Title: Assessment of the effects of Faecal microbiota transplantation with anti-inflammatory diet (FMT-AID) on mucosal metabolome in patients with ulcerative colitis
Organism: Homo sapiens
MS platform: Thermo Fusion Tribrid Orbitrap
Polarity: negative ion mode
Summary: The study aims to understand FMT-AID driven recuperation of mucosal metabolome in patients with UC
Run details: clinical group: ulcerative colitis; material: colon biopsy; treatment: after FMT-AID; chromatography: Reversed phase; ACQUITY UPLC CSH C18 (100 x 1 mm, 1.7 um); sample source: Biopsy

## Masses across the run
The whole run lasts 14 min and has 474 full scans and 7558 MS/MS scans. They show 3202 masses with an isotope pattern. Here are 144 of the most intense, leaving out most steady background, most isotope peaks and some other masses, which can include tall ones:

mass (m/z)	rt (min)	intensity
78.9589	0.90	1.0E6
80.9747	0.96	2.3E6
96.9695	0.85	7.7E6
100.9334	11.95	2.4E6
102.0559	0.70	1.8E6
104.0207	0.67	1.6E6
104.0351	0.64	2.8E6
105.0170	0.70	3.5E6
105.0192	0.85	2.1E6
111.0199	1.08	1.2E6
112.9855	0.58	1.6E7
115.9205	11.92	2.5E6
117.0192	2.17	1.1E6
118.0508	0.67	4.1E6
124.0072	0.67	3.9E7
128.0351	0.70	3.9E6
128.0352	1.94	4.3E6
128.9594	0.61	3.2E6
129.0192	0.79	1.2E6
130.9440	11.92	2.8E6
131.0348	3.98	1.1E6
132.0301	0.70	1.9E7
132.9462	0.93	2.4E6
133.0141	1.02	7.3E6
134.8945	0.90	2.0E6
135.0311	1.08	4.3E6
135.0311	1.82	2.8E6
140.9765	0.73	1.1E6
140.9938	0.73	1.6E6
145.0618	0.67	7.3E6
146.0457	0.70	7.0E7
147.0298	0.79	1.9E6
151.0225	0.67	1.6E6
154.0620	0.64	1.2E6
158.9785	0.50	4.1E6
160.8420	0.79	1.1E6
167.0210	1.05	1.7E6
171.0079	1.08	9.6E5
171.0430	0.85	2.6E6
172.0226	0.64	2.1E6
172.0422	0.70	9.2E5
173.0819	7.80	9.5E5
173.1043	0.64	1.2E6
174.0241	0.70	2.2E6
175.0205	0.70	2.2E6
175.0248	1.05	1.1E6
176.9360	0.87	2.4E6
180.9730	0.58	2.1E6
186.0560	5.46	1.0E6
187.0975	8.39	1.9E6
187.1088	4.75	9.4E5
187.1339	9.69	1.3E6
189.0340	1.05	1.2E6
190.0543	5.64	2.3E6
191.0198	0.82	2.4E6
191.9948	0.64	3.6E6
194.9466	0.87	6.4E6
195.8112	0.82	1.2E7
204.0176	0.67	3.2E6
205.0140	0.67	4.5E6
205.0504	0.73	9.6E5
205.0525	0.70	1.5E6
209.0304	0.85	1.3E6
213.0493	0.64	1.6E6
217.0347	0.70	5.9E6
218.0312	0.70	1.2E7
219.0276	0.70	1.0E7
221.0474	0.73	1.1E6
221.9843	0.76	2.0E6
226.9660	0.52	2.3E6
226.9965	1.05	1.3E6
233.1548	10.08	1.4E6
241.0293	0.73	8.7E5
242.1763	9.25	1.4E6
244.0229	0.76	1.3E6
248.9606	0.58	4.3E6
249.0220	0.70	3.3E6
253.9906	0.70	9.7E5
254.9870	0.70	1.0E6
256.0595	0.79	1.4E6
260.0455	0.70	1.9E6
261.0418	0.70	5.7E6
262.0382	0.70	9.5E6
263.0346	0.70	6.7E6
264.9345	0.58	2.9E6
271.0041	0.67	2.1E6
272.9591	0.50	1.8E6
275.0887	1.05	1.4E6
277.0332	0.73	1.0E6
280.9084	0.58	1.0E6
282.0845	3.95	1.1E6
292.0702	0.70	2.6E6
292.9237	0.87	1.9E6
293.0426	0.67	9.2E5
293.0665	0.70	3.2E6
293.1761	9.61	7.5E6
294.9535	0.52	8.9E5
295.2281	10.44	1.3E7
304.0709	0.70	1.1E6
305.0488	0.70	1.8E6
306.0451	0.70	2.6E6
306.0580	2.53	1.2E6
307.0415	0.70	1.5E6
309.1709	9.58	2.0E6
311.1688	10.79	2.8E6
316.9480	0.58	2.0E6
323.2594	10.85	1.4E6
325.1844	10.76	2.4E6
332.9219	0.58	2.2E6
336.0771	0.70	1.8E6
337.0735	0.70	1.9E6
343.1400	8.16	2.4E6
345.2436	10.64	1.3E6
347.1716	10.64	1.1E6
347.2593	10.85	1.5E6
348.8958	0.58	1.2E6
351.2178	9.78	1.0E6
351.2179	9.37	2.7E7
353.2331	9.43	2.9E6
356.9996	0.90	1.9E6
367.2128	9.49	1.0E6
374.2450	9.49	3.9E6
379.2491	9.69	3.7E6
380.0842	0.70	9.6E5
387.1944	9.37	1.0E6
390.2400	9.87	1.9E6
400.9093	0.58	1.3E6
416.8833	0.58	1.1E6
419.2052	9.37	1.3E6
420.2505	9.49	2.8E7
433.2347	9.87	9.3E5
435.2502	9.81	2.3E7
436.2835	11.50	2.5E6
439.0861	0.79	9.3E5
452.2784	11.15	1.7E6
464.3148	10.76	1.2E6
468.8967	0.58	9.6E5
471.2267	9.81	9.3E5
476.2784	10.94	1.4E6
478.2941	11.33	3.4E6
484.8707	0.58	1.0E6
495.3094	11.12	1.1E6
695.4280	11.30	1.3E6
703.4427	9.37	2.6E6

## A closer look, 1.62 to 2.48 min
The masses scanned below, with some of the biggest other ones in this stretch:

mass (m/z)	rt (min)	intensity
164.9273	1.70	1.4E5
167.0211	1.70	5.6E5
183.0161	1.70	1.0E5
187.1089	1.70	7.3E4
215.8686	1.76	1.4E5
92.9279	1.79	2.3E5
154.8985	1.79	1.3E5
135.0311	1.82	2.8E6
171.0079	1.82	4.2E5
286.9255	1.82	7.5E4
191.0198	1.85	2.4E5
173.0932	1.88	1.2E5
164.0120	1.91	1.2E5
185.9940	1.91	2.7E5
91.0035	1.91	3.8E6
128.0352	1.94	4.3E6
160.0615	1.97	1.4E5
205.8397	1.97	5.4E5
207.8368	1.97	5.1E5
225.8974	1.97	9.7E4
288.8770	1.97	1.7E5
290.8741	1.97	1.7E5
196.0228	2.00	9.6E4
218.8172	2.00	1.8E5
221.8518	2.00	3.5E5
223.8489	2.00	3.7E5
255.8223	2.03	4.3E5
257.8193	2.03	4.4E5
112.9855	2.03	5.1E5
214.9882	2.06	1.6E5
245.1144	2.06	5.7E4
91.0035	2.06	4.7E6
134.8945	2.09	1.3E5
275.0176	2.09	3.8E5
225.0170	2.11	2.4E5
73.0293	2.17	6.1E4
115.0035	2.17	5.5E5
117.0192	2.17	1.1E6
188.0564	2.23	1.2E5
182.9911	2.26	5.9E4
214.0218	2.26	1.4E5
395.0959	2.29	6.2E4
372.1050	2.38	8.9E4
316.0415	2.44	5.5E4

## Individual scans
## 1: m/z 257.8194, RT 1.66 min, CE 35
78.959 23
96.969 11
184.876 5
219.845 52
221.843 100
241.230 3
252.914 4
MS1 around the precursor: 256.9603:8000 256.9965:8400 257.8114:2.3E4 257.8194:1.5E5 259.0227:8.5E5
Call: Reads as inorganic or metal-containing ion.

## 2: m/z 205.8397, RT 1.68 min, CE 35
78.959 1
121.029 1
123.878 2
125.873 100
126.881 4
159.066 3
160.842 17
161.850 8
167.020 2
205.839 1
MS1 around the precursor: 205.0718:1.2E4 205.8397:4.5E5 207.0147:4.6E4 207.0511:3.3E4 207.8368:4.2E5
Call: Reads as inorganic or metal-containing ion.

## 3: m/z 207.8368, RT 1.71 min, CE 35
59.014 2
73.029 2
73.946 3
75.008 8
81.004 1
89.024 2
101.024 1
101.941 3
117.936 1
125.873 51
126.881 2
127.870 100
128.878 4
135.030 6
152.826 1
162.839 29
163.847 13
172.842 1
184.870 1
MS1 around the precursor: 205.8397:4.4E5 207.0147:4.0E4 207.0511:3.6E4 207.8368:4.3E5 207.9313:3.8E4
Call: Reads as inorganic or metal-containing ion.

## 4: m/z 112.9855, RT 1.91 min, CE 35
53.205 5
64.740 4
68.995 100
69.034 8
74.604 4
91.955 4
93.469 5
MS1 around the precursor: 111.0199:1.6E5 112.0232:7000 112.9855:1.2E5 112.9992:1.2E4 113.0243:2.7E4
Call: [M-H]- of C2HF3O2, probably Trifluoroacetic acid, O=C(O)C(F)(F)F.
Annotated peaks: 68.995 = CF3- loss of CO2
Ranked candidates for C2HF3O2 [M-H]-: Trifluoroacetic acid, O=C(O)C(F)(F)F (0.80); something else (0.20)

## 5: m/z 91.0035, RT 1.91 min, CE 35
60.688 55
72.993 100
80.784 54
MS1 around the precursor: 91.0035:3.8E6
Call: Best ion formula, uncertain: C2H3O4-. A better scan would help confirm this. Some main peaks are unassigned, so the spectrum may be mixed.

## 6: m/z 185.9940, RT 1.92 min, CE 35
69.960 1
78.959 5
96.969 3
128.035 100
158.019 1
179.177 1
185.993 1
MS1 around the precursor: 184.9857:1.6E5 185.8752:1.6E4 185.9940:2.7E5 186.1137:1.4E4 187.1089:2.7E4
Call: Likely formula C5H8ClNO3 ([M+Na-2H]-, ion C5H6ClNNaO3-). Another ion of the same compound would help confirm this.
Annotated peaks: 185.993 = C5H6ClNNaO3- (precursor); 128.035 = C5H6NO3- loss of ClNa; 78.959 = CClO2- loss of C4H6NNaO

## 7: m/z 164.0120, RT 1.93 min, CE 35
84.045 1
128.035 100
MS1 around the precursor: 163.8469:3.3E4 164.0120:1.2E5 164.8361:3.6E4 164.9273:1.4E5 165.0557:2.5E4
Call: Comes out with scan 6, and together they fit one molecule, C5H8ClNO3, as [M+Na-2H]- there and [M-H]- here. That would make the ion C5H7ClNO3-.
Annotated peaks: 128.035 = C5H6NO3- loss of HCl

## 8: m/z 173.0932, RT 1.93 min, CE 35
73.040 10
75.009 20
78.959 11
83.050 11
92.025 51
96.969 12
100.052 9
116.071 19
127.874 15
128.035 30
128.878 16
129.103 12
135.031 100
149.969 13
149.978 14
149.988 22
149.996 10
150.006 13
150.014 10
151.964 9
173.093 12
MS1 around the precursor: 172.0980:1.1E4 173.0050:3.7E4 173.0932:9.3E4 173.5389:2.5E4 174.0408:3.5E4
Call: Best ion formula, uncertain: C7H13N2O3-. The call may need more than this one scan. Some main peaks are unassigned, so the spectrum may be mixed. The spectrum may be mixed.

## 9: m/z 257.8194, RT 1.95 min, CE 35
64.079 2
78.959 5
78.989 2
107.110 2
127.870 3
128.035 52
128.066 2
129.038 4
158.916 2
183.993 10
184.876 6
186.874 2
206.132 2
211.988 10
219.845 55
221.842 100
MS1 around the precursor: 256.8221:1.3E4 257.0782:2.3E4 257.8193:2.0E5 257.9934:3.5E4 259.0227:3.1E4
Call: Reads as inorganic or metal-containing ion.

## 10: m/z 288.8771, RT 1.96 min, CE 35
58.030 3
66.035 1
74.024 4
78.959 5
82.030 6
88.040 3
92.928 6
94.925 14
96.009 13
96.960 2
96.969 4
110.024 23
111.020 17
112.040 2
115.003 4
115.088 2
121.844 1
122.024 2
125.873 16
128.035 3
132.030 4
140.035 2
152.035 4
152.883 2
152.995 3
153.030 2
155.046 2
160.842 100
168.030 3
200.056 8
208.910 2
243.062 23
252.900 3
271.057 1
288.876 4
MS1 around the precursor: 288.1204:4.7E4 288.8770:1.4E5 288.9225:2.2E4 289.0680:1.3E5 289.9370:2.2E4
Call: Reads as inorganic or metal-containing ion. A better scan would help confirm this. The spectrum may be mixed.

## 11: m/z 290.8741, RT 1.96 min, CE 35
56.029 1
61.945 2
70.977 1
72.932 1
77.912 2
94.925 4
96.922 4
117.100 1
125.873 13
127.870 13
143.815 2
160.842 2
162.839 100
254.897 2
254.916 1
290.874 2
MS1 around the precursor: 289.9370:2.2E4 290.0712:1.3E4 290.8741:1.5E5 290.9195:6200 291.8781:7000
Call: Reads as inorganic or metal-containing ion.

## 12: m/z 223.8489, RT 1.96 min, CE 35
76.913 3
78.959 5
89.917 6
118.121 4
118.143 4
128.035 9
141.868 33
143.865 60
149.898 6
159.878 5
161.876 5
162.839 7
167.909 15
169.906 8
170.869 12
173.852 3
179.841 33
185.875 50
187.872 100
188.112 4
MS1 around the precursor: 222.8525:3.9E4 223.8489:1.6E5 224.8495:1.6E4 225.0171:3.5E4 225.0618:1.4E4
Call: Reads as inorganic or metal-containing ion.

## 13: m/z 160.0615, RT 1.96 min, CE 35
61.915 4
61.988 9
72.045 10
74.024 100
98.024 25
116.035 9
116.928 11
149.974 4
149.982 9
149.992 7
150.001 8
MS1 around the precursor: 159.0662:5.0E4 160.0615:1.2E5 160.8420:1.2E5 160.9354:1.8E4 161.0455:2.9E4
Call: [M-H]- of C6H11NO4, probably N-acetyl-threonine, CC(=O)NC(C(=O)O)C(C)O. Likely class: Carboxylic acids and derivatives.
Annotated peaks: 116.035 = C4H6NO3- loss of C2H4O; 98.024 = C4H4NO2- loss of C2H6O2; 74.024 = C2H4NO2- glycinate; 72.045 = C3H6NO- loss of C3H4O3
Ranked candidates for C6H11NO4 [M-H]-: N-acetyl-threonine, CC(=O)NC(C(=O)O)C(C)O (0.71); something else (0.29)

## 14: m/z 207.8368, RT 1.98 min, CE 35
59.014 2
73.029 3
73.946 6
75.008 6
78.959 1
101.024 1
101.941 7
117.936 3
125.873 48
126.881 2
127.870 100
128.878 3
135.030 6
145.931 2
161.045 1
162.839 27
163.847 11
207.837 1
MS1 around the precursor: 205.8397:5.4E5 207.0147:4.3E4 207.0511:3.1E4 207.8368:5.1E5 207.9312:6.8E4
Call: Reads as inorganic or metal-containing ion.

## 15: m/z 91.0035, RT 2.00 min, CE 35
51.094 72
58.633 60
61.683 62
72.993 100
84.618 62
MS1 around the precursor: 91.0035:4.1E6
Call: Best ion formula, uncertain: C2H3O4-. A better scan would help confirm this. Some main peaks are unassigned, so the spectrum may be mixed.

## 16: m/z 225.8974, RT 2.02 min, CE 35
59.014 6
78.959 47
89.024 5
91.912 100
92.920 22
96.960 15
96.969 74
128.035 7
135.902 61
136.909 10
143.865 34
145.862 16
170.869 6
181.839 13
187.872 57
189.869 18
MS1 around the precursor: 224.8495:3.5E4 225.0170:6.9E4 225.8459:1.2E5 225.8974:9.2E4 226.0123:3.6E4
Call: Reads as inorganic or metal-containing ion. The spectrum may be mixed.

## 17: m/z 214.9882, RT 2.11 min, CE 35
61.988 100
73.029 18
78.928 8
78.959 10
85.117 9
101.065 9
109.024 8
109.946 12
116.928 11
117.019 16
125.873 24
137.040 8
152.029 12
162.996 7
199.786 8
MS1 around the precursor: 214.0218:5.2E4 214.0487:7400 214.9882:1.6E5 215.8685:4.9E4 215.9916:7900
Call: Reads as inorganic or metal-containing ion. A better scan would help confirm this.

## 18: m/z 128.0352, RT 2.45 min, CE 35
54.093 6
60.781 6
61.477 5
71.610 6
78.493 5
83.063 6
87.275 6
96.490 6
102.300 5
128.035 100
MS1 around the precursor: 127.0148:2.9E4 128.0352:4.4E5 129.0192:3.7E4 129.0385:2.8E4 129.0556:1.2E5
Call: Ion formula C5H6NO3-; adduct and structure open. A better scan would help confirm this.

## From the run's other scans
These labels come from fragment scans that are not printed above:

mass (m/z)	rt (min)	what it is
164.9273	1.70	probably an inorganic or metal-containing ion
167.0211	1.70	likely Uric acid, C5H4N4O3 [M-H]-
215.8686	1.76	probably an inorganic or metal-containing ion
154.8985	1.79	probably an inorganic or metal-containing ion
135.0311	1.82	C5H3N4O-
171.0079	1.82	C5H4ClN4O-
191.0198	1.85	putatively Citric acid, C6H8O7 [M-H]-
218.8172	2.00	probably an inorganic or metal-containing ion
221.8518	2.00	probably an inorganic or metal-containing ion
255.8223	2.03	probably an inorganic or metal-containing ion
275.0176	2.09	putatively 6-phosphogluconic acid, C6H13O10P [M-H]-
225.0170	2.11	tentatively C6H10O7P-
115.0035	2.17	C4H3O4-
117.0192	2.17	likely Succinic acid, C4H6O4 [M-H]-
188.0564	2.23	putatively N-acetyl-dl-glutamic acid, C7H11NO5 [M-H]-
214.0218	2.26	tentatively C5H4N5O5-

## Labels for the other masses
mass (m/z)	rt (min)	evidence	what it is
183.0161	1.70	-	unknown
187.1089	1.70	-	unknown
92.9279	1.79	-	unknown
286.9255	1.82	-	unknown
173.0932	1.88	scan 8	tentatively C7H13N2O3- (the spectrum may be mixed)
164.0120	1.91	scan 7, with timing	probably [M-H]- of the molecule that gives 185.9940 (C5H8ClNO3)
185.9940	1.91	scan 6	probably C5H8ClNO3 [M+Na-2H]-
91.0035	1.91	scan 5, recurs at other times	tentatively C2H3O4- (the spectrum may be mixed) (perhaps background, or a peak's tail)
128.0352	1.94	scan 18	probably C5H6NO3-, which with 196.0228 fits [M-H]- of C5H7NO3
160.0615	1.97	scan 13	likely N-acetyl-threonine, C6H11NO4 [M-H]-
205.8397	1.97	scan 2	probably an inorganic or metal-containing ion
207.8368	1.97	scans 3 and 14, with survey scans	probably an isotope peak of 205.8397
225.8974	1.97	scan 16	probably an inorganic or metal-containing ion
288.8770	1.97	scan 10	probably an inorganic or metal-containing ion
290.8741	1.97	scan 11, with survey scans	probably an isotope peak of 288.8770
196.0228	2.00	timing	probably [M-H+HCOONa]- of the molecule that gives 128.0352 (C5H7NO3)
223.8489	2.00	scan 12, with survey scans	probably an isotope peak of 221.8518
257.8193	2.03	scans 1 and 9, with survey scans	probably an isotope peak of 255.8223
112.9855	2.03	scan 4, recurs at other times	likely Trifluoroacetic acid, C2HF3O2 [M-H]-, usually a lab contaminant (perhaps background, or a peak's tail)
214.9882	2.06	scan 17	probably an inorganic or metal-containing ion
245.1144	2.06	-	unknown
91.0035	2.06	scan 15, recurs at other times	tentatively C2H3O4- (the spectrum may be mixed) (perhaps background, or a peak's tail)
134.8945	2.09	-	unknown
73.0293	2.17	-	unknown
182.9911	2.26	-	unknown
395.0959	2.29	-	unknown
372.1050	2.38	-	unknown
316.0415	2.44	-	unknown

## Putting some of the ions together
- At 1.91 min, 2 masses probably come from one molecule, C5H8ClNO3: 185.9940 [M+Na-2H]- and 164.0120 [M-H]-.
- At 1.94 min, 2 masses probably come from one molecule, C5H7NO3: 128.0352 [M-H]- and 196.0228 [M-H+HCOONa]-.